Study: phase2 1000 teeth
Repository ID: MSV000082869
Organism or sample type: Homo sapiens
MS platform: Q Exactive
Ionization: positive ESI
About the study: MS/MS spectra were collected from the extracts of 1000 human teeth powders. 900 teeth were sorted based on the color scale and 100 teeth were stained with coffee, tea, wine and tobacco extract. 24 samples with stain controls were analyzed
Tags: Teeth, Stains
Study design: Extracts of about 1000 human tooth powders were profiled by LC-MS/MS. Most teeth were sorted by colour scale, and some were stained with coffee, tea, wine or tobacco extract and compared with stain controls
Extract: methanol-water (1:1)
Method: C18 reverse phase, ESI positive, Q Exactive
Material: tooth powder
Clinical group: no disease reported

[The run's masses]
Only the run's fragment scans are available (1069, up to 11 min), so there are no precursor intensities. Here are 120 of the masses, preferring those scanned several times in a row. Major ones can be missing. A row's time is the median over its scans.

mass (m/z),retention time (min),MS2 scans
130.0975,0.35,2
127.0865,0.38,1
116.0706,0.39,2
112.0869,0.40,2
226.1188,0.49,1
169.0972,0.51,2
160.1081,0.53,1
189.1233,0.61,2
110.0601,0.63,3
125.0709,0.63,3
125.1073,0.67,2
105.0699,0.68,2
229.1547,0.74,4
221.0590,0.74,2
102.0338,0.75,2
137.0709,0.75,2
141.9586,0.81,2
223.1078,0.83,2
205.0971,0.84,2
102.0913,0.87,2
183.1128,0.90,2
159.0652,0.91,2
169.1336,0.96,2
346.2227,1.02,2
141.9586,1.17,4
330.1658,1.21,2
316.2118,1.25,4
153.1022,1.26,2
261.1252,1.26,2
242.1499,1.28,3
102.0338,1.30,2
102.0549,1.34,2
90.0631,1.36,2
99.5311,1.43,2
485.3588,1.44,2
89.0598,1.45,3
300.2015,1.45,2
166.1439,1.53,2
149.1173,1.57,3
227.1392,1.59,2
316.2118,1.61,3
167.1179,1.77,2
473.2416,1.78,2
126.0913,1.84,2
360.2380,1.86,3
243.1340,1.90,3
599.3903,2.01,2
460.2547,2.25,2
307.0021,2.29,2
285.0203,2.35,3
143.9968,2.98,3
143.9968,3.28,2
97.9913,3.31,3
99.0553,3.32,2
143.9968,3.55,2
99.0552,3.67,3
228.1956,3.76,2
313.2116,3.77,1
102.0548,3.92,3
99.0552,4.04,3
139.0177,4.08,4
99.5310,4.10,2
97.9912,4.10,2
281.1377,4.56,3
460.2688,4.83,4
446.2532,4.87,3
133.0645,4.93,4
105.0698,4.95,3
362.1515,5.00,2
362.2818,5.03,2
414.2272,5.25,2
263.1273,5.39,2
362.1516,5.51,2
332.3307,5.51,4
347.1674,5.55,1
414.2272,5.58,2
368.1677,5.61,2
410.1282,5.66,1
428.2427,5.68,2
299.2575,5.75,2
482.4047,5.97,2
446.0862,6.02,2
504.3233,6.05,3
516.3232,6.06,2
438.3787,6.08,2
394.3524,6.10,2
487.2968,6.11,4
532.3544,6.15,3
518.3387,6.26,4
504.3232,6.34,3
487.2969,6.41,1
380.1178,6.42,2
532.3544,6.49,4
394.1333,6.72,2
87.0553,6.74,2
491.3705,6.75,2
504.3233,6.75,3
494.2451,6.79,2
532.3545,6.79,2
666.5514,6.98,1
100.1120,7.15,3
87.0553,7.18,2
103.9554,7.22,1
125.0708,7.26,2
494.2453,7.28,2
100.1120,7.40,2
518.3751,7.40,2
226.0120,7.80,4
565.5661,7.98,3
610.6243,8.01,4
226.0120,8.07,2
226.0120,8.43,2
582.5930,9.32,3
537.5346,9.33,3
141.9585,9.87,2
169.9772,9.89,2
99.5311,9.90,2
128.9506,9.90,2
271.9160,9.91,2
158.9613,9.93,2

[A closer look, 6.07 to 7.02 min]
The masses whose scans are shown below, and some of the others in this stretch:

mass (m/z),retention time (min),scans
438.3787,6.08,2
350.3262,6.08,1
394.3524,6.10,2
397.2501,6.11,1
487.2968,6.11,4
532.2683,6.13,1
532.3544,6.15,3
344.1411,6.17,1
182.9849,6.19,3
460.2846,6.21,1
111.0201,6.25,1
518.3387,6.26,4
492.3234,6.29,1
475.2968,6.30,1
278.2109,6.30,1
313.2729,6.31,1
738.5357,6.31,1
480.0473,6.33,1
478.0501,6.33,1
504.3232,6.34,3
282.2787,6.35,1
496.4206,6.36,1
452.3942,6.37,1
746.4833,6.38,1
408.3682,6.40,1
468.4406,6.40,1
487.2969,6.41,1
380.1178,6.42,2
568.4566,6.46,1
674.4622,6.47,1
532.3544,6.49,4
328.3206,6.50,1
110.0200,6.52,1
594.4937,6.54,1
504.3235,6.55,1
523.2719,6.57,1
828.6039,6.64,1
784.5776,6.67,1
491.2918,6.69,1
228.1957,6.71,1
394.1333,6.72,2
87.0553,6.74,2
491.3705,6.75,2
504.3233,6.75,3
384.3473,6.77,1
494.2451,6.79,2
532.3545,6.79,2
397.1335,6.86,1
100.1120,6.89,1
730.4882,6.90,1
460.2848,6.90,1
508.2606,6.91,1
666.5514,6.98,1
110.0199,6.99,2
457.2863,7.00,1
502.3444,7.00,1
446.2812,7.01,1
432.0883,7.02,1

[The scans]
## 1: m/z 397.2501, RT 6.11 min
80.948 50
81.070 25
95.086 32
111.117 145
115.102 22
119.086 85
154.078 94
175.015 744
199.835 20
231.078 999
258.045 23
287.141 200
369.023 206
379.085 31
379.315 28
Tentative composition C24H38KO2+. Another ion of the same compound would help confirm this. Estimated probability 0.55.
Assigned peaks:
- 111.117: C8H15+
- 119.086: C9H11+
- 175.015: C8H8KO2+
- 231.078: C12H16KO2+
- 287.141: C16H24KO2+

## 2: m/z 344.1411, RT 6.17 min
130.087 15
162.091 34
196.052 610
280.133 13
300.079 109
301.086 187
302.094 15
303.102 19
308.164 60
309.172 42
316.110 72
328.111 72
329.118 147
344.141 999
Tentative composition C20H23ClNO2+. Another ion of the same compound would help confirm this. Estimated probability 0.62.
Assigned peaks:
- 162.091: C10H12NO+
- 196.052: C10H11ClNO+
- 300.079: C17H15ClNO2+
- 301.086: C17H16ClNO2+•
- 308.164: C20H22NO2+
- 316.110: C18H19ClNO2+
- 328.111: C19H19ClNO2+
- 329.118: C19H20ClNO2+•
- 344.141: C20H23ClNO2+ (precursor)

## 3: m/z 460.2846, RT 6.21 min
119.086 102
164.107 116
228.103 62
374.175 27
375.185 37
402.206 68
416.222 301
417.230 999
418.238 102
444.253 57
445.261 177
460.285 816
Neutral losses: C3H6 to 418.238. Candidate ion formulas, none certain: C30H38NO3+ 0.89. Top candidate: [M+H]+ of C30H37NO3. If C30H38NO3+: fragments: 444.253 C29H34NO3+, 418.238 C27H32NO3+, 416.222 C27H30NO3+, 402.206 C26H28NO3+, 228.103 C14H14NO2+, 164.107 C10H14NO+, 119.086 C9H11+.

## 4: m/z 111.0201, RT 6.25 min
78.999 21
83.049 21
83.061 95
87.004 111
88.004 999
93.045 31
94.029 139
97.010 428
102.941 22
Not annotated.

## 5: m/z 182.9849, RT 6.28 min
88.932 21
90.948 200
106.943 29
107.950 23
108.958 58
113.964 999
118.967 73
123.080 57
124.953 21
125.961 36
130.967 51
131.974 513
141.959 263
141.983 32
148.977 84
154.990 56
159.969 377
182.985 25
Reads as inorganic or metal-containing ion. Estimated probability 0.80.

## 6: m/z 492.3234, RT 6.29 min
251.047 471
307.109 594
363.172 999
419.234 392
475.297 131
Tentatively bis(2,4-ditert-butylphenyl) hydrogen phosphate, CC(C)(C)c1ccc(OP(=O)(O)Oc2ccc(C(C)(C)C)cc2C(C)(C)C)c(C(C)(C)C)c1 (C28H43O4P, [M+NH4]+). Estimated probability 0.64. Likely class: Organic phosphoric acids and derivatives.
Assigned peaks:
- 251.047: C12H12O4P+
- 307.109: C16H20O4P+
- 363.172: C20H28O4P+
- 419.234: C24H36O4P+
- 475.297: C28H44O4P+
Chance of each structure for C28H43O4P [M+NH4]+:
- bis(2,4-ditert-butylphenyl) hydrogen phosphate, CC(C)(C)c1ccc(OP(=O)(O)Oc2ccc(C(C)(C)C)cc2C(C)(C)C)c(C(C)(C)C)c1, p=0.64
- bis(2,6-ditert-butylphenyl) hydrogen phosphate, CC(C)(C)c1cccc(C(C)(C)C)c1OP(=O)(O)Oc1c(C(C)(C)C)cccc1C(C)(C)C, p=0.04
- bis(3,5-ditert-butylphenyl) hydrogen phosphate, CC(C)(C)c1cc(OP(=O)(O)Oc2cc(C(C)(C)C)cc(C(C)(C)C)c2)cc(C(C)(C)C)c1, p=0.03
- other, p=0.29

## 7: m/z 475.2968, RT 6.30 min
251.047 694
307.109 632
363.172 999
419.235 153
Appears at about the same time as scan 6, and the two masses fit one molecule, C28H43O4P, as [M+NH4]+ there and [M+H]+ here. Tentatively bis(2,4-ditert-butylphenyl) hydrogen phosphate, CC(C)(C)c1ccc(OP(=O)(O)Oc2ccc(C(C)(C)C)cc2C(C)(C)C)c(C(C)(C)C)c1 (C28H43O4P, [M+H]+). Estimated probability 0.51. Likely class: Organic phosphoric acids and derivatives.
Assigned peaks:
- 251.047: C12H12O4P+
- 307.109: C16H20O4P+
- 363.172: C20H28O4P+
- 419.235: C24H36O4P+
Chance of each structure for C28H43O4P [M+H]+:
- bis(2,4-ditert-butylphenyl) hydrogen phosphate, CC(C)(C)c1ccc(OP(=O)(O)Oc2ccc(C(C)(C)C)cc2C(C)(C)C)c(C(C)(C)C)c1, p=0.51
- other, p=0.49

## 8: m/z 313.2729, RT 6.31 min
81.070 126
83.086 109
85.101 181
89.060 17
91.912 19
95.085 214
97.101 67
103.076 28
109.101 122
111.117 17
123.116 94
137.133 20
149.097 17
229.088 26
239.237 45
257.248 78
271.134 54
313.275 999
Probably MG 16:0, C19H38O4, as [M+H-H2O]+. Estimated probability 0.71.
Assigned peaks:
- 81.070: C6H9+
- 83.086: C6H11+
- 85.101: C6H13+
- 95.085: C7H11+
- 97.101: C7H13+
- 103.076: C5H11O2+
- 109.101: C8H13+
- 111.117: C8H15+
- 123.116: C9H15+
- 137.133: C10H17+
- 149.097: C10H13O+
- 239.237: C16H31O+
- 257.248: C16H33O2+
- 313.275: C19H37O3+ (precursor)

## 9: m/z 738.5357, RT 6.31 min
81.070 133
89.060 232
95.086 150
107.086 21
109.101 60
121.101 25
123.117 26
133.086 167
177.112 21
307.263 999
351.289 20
[M+NH4]+ of C38H72O12; probably CCCCCC=CCC=CCCCCCCCC(=O)OCCOCCOCCOCCOCCOCCOCCOCCOCCOCCO or a near isomer. Estimated probability 0.71. Likely class: Fatty Acyls.
Assigned peaks:
- 81.070: C6H9+
- 89.060: C4H9O2+
- 95.086: C7H11+
- 109.101: C8H13+
- 133.086: C6H13O3+
- 307.263: C20H35O2+

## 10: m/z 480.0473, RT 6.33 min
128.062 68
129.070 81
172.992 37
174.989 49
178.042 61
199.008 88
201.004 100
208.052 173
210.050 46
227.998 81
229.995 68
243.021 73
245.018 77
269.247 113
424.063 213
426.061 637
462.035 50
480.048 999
Reads as metal adduct ion. Estimated probability 0.51.

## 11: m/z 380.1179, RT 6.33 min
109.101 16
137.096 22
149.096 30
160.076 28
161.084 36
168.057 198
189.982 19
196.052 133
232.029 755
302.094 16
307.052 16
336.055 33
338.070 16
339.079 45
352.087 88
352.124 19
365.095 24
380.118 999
Neutral losses: C2H4 to 352.087. Candidate ion formulas, none certain: C20H24Cl2NO2+ 0.60. Top candidate: [M+H]+ of C20H23Cl2NO2. If C20H24Cl2NO2+: assigned product ions: 352.087 C18H20Cl2NO2+, 336.055 C17H16Cl2NO2+, 232.029 C10H12Cl2NO+, 196.052 C10H11ClNO+, 168.057 C9H11ClN+.

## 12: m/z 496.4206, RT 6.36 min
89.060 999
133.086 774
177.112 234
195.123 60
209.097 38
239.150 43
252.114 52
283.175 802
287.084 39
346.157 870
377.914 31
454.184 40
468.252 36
Likely formula C26H54O7 ([M+NH4]+, ion C26H58NO7+). Estimated probability 0.89.
Assigned peaks:
- 195.123: C8H19O5+
- 239.150: C10H23O6+
- 283.175: C12H27O7+

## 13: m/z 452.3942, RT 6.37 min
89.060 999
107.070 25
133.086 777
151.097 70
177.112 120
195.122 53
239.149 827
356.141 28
[M+NH4]+ of C24H50O6; probably CCCCCCCCCCCCCCOCCOCCOCCOCCOCCO or a near isomer. Estimated probability 0.75. Likely class: Organooxygen compounds.
Assigned peaks:
- 151.097: C6H15O4+
- 195.122: C8H19O5+
- 239.149: C10H23O6+

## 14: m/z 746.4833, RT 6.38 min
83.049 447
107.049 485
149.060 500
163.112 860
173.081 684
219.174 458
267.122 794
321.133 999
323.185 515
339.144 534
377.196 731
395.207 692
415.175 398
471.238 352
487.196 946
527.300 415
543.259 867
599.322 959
Likely formula C42H64O10 ([M+NH4]+, ion C42H68NO10+). Estimated probability 0.88. Likely class: Benzene and substituted derivatives.
Assigned peaks:
- 83.049: C5H7O+
- 107.049: C7H7O+
- 149.060: C9H9O2+
- 163.112: C11H15O+
- 173.081: C8H13O4+
- 219.174: C15H23O+
- 267.122: C14H19O5+
- 321.133: C17H21O6+
- 323.185: C18H27O5+
- 339.144: C17H23O7+
- 377.196: C21H29O6+
- 395.207: C21H31O7+
- 415.175: C23H27O7+
- 471.238: C27H35O7+
- 527.300: C31H43O7+
Chance of each structure for C42H64O10 [M+NH4]+:
- CC(C)(C)c1cc(CCC(=O)OCC(CO)(COC(=O)CCO)COC(=O)CCc2cc(C(C)(C)C)c(O)c(C(C)(C)C)c2)cc(C(C)(C)C)c1O (in silico), p=0.06
- CC(C)(C)c1cc(CCC(=O)OCC(CO)(COCCC(=O)O)COC(=O)CCc2cc(C(C)(C)C)c(O)c(C(C)(C)C)c2)cc(C(C)(C)C)c1O (in silico), p=0.06
- other, p=0.88

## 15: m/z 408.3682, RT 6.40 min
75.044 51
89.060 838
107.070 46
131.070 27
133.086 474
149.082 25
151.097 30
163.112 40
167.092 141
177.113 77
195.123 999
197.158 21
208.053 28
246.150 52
[M+NH4]+ of C22H46O5; a weak lead is 2-[2-[2-(2-tetradecoxyethoxy)ethoxy]ethoxy]ethanol, CCCCCCCCCCCCCCOCCOCCOCCOCCO or something close to it. Estimated probability 0.63. Likely class: Organooxygen compounds.
Assigned peaks:
- 75.044: C3H7O2+
- 107.070: C4H11O3+
- 167.092: C6H15O5+
- 195.123: C8H19O5+

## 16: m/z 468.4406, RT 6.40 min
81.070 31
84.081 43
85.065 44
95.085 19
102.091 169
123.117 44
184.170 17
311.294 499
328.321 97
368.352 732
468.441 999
[M+H]+ of C29H57NO3; probably CCCCCCCCCCCCCCCCCC(=O)OCCN1C(C)(C)CC(O)CC1(C)C or a near isomer. Estimated probability 0.71. Likely class: Fatty Acyls.
Assigned peaks:
- 81.070: C6H9+
- 84.081: C5H10N+
- 85.065: C5H9O+
- 102.091: C5H12NO+
- 123.117: C9H15+
- 311.294: C20H39O2+
- 328.321: C20H42NO2+
- 368.352: C23H46NO2+
- 468.441: C29H58NO3+ (precursor)

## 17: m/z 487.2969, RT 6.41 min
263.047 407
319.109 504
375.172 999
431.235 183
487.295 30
Tentatively CC(C)(C)c1cc2c(c(C(C)(C)C)c1)OP(=O)(O)Oc1c(cc(C(C)(C)C)cc1C(C)(C)C)C2 (C29H43O4P, [M+H]+). Estimated probability 0.54. Likely class: Organic phosphoric acids and derivatives.
Assigned peaks:
- 263.047: C13H12O4P+
- 319.109: C17H20O4P+
- 375.172: C21H28O4P+
- 431.235: C25H36O4P+
- 487.295: C29H44O4P+ (precursor)
Chance of each structure for C29H43O4P [M+H]+:
- CC(C)(C)c1cc2c(c(C(C)(C)C)c1)OP(=O)(O)Oc1c(cc(C(C)(C)C)cc1C(C)(C)C)C2, p=0.54
- CC(C)(C)c1ccc2c(C(C)(C)C)c1Cc1c(C(C)(C)C)ccc(c1C(C)(C)C)OP(=O)(O)O2, p=0.04
- COP1(=O)Oc2c(cc(C(C)(C)C)cc2C(C)(C)C)-c2cc(C(C)(C)C)cc(C(C)(C)C)c2O1, p=0.04
- CC(C)(C)c1cc2c(c(C(C)(C)C)c1)Cc1c(cc(C(C)(C)C)cc1C(C)(C)C)OP(=O)(O)O2, p=0.04
- other, p=0.34

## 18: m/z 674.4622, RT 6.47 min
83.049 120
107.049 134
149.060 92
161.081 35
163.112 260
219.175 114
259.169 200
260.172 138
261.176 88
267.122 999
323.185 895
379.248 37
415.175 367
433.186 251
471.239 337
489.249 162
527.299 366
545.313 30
Likely CC(C)(C)c1cc(CCC(=O)OCC(CO)(CO)COC(=O)CCc2cc(C(C)(C)C)c(O)c(C(C)(C)C)c2)cc(C(C)(C)C)c1O (C39H60O8, [M+NH4]+). Estimated probability 0.77. Likely class: Benzene and substituted derivatives.
Assigned peaks:
- 83.049: C5H7O+
- 107.049: C7H7O+ hydroxybenzyl
- 149.060: C9H9O2+
- 163.112: C11H15O+
- 219.175: C15H23O+ from *Cc1cc(C(C)(C)C)c(O)c(C(C)(C)C)c1
- 259.169: C17H23O2+
- 267.122: C14H19O5+
- 323.185: C18H27O5+
- 433.186: C23H29O8+
- 489.249: C27H37O8+
Chance of each structure for C39H60O8 [M+NH4]+:
- CC(C)(C)c1cc(CCC(=O)OCC(CO)(CO)COC(=O)CCc2cc(C(C)(C)C)c(O)c(C(C)(C)C)c2)cc(C(C)(C)C)c1O, p=0.77
- other, p=0.23

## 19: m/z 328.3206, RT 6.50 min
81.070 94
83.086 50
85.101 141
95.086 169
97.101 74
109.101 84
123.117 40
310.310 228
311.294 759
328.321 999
[M+H]+ of C20H41NO2; probably NAE 18:0, CCCCCCCCCCCCCCCCCC(=O)NCCO or a near isomer. Estimated probability 0.82. Likely class: Organonitrogen compounds.
Assigned peaks:
- 81.070: C6H9+
- 83.086: C6H11+
- 85.101: C6H13+
- 95.086: C7H11+
- 97.101: C7H13+
- 109.101: C8H13+
- 123.117: C9H15+
- 310.310: C20H40NO+
- 311.294: C20H39O2+
- 328.321: C20H42NO2+ (precursor)

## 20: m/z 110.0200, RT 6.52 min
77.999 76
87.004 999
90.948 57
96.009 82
Reads as inorganic or metal-containing ion. This scan alone may not settle the call. Estimated probability 0.90.

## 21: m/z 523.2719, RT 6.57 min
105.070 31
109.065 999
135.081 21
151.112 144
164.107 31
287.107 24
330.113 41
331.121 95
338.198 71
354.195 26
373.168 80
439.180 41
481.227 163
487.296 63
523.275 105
Neutral losses: C3H6 to 481.227. Low-mass fragments fit 151.112 C10H15O+, 109.065 C7H9O+.

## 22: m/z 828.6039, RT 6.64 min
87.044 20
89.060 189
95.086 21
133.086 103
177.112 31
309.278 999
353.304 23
[M+NH4]+ of C42H82O14; a weak lead is CCCCCCCCC=CCCCCCCCC(=O)OCCOCCOCCOCCOCCOCCOCCOCCOCCOCCOCCOCCO or something close to it. Estimated probability 0.68.
Assigned peaks:
- 89.060: C4H9O2+
- 133.086: C6H13O3+
- 309.278: C20H37O2+

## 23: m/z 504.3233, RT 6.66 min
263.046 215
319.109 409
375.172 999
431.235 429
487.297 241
Tentatively CC(C)(C)c1cc2c(c(C(C)(C)C)c1)OP(=O)(O)Oc1c(cc(C(C)(C)C)cc1C(C)(C)C)C2 (C29H43O4P, [M+NH4]+). Estimated probability 0.63.
Assigned peaks:
- 263.046: C13H12O4P+
- 319.109: C17H20O4P+
- 375.172: C21H28O4P+
- 431.235: C25H36O4P+
- 487.297: C29H44O4P+
Chance of each structure for C29H43O4P [M+NH4]+:
- CC(C)(C)c1cc2c(c(C(C)(C)C)c1)OP(=O)(O)Oc1c(cc(C(C)(C)C)cc1C(C)(C)C)C2, p=0.63
- other, p=0.37

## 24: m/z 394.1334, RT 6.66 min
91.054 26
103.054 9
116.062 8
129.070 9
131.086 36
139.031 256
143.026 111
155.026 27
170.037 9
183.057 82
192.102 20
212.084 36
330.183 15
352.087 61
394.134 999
Neutral losses: C3H6 to 352.087. Candidate ion formulas, none certain: C21H26Cl2NO2+ 0.69; C20H26ClNO3P+ 0.10. Top candidate: [M+H]+ of C21H25Cl2NO2. If C21H26Cl2NO2+: peaks explained: 352.087 C18H20Cl2NO2+, 212.084 C11H15ClNO+, 192.102 C11H14NO2+, 183.057 C10H12ClO+, 155.026 C8H8ClO+, 143.026 C7H8ClO+, 139.031 C8H8Cl+, 131.086 C10H11+, 91.054 C7H7+.

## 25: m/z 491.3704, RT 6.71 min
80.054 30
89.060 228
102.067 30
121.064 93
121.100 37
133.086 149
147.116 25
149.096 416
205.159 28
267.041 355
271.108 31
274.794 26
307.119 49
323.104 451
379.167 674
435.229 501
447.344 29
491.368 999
Tentative composition C28H52NaO5+. This scan alone may not settle the call.

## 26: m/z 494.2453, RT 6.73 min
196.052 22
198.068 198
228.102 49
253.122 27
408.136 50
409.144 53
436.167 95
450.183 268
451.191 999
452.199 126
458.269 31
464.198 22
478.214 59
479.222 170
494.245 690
Neutral losses: C3H6 to 452.199. Candidate ion formulas, none certain: C30H37ClNO3+ 0.09.

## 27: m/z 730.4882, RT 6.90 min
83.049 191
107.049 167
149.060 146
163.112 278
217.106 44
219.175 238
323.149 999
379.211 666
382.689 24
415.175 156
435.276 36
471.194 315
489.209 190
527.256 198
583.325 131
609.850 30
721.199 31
Likely formula C42H64O9 ([M+NH4]+, ion C42H68NO9+). Estimated probability 0.90. Likely class: Benzene and substituted derivatives.
Assigned peaks:
- 83.049: C5H7O+
- 107.049: C7H7O+
- 149.060: C9H9O2+
- 163.112: C11H15O+
- 217.106: C10H17O5+
- 219.175: C15H23O+
- 323.149: C17H23O6+
- 379.211: C21H31O6+
- 415.175: C23H27O7+
Chance of each structure for C42H64O9 [M+NH4]+:
- CCC(=O)OCC(CO)(COC(=O)CCc1cc(C(C)(C)C)c(O)c(C(C)(C)C)c1)COC(=O)CCc1cc(C(C)(C)C)c(O)c(C(C)(C)C)c1 (in silico), p=0.12
- CC(C)(C)c1cc(CCC(=O)OCC(CO)(COCC2CO2)COC(=O)CCc2cc(C(C)(C)C)c(O)c(C(C)(C)C)c2)cc(C(C)(C)C)c1O (in silico), p=0.08
- other, p=0.80

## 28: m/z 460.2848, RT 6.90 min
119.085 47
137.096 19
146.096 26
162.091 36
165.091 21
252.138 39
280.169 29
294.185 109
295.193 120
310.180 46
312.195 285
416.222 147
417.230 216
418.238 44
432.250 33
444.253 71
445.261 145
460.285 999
Tentative composition C30H38NO3+. This scan alone may not settle the call. Estimated probability 0.74.
Assigned peaks:
- 119.085: C9H11+
- 137.096: C9H13O+
- 146.096: C10H12N+
- 162.091: C10H12NO+
- 165.091: C10H13O2+
- 252.138: C17H18NO+
- 280.169: C19H22NO+
- 294.185: C20H24NO+
- 295.193: C20H25NO+•
- 310.180: C20H24NO2+
- 312.195: C20H26NO2+
- 416.222: C27H30NO3+
- 417.230: C27H31NO3+•
- 418.238: C27H32NO3+
- 444.253: C29H34NO3+
- 445.261: C29H35NO3+•
- 460.285: C30H38NO3+ (precursor)

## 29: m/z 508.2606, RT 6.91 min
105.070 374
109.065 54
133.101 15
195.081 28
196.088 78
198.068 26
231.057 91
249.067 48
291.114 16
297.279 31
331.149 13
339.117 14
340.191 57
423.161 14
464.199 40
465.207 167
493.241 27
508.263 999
Low-mass fragments fit 109.065 C7H9O+, 105.070 C8H9+. Candidate ion formulas, none certain: C30H39NO4P+ 0.17.

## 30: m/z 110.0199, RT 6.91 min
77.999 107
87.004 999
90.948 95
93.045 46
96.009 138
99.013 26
Reads as inorganic or metal-containing ion. Estimated probability 0.92.

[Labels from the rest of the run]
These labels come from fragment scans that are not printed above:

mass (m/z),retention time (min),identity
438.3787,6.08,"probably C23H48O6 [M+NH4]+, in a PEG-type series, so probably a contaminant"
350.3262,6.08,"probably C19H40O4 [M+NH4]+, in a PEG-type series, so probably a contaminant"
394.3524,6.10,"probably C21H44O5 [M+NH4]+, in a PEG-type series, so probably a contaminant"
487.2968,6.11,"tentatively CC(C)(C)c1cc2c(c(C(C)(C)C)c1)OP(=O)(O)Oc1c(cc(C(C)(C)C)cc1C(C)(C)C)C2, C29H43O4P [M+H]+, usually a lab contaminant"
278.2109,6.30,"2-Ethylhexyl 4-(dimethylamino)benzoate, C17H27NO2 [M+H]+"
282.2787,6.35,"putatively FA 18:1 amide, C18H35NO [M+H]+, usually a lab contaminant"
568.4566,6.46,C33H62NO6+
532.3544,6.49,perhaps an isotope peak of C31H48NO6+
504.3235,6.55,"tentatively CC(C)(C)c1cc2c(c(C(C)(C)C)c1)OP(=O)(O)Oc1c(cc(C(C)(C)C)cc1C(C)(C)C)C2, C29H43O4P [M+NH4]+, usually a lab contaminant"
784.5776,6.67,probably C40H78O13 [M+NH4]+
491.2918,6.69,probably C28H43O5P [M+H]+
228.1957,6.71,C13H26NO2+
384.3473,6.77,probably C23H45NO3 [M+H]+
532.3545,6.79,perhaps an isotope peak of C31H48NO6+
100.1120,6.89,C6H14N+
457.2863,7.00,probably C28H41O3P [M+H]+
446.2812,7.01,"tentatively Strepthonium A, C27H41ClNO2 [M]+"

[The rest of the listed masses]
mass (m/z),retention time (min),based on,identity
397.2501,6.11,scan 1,tentatively C24H38KO2+
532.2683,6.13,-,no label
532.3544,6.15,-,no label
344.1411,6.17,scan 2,tentatively C20H23ClNO2+
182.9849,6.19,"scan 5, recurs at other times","probably an inorganic or metal-containing ion (perhaps background, or a peak's tail)"
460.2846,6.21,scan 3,no label
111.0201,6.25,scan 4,no label
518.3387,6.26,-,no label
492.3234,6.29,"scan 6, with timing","probably [M+NH4]+ of the molecule that gives 475.2968 (C28H43O4P), usually a lab contaminant"
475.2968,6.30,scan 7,"tentatively bis(2,4-ditert-butylphenyl) hydrogen phosphate, C28H43O4P [M+H]+, usually a lab contaminant"
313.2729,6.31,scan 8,"likely MG 16:0, C19H38O4 [M+H-H2O]+"
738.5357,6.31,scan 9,"likely CCCCCC=CCC=CCCCCCCCC(=O)OCCOCCOCCOCCOCCOCCOCCOCCOCCOCCO or an isomer, C38H72O12 [M+NH4]+, usually a lab contaminant"
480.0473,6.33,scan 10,probably a metal adduct ion
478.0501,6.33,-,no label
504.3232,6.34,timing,"probably [M+NH4]+ of the molecule that gives 487.2969 (C29H43O4P), usually a lab contaminant"
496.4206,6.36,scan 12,probably C26H54O7 [M+NH4]+
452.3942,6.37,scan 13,"likely CCCCCCCCCCCCCCOCCOCCOCCOCCOCCO or an isomer, C24H50O6 [M+NH4]+, usually a lab contaminant"
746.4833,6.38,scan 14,probably C42H64O10 [M+NH4]+
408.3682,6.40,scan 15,"tentatively 2-[2-[2-(2-tetradecoxyethoxy)ethoxy]ethoxy]ethanol or an isomer, C22H46O5 [M+NH4]+, usually a lab contaminant"
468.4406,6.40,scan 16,"likely CCCCCCCCCCCCCCCCCC(=O)OCCN1C(C)(C)CC(O)CC1(C)C or an isomer, C29H57NO3 [M+H]+, usually a lab contaminant"
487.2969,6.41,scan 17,"tentatively CC(C)(C)c1cc2c(c(C(C)(C)C)c1)OP(=O)(O)Oc1c(cc(C(C)(C)C)cc1C(C)(C)C)C2, C29H43O4P [M+H]+, usually a lab contaminant"
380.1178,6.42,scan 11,no label
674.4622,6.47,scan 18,"likely CC(C)(C)c1cc(CCC(=O)OCC(CO)(CO)COC(=O)CCc2cc(C(C)(C)C)c(O)c(C(C)(C)C)c2)cc(C(C)(C)C)c1O, C39H60O8 [M+NH4]+, usually a lab contaminant"
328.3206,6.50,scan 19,"likely NAE 18:0 or an isomer, C20H41NO2 [M+H]+"
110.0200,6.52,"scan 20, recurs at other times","probably an inorganic or metal-containing ion (perhaps background, or a peak's tail)"
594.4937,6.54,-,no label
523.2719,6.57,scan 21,no label
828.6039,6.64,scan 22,"tentatively CCCCCCCCC=CCCCCCCCC(=O)OCCOCCOCCOCCOCCOCCOCCOCCOCCOCCOCCOCCO or an isomer, C42H82O14 [M+NH4]+, usually a lab contaminant"
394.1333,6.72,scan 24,no label
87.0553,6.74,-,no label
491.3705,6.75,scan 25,tentatively C28H52NaO5+
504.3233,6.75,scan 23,"tentatively CC(C)(C)c1cc2c(c(C(C)(C)C)c1)OP(=O)(O)Oc1c(cc(C(C)(C)C)cc1C(C)(C)C)C2, C29H43O4P [M+NH4]+, usually a lab contaminant"
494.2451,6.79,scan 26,no label
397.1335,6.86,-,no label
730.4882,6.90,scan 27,probably C42H64O9 [M+NH4]+
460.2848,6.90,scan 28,tentatively C30H38NO3+
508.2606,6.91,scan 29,no label
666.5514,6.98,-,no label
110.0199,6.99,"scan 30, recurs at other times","probably an inorganic or metal-containing ion (perhaps background, or a peak's tail)"
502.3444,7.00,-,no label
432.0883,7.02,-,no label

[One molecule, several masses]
- At 6.30 min, 2 masses probably come from one molecule, tentatively bis(2,4-ditert-butylphenyl) hydrogen phosphate (C28H43O4P), usually a lab contaminant: 475.2968 [M+H]+ and 492.3234 [M+NH4]+.
- At 6.41 min, 2 masses probably come from one molecule, tentatively CC(C)(C)c1cc2c(c(C(C)(C)C)c1)OP(=O)(O)Oc1c(cc(C(C)(C)C)cc1C(C)(C)C)C2 (C29H43O4P), usually a lab contaminant: 487.2969 [M+H]+ and 504.3232 [M+NH4]+.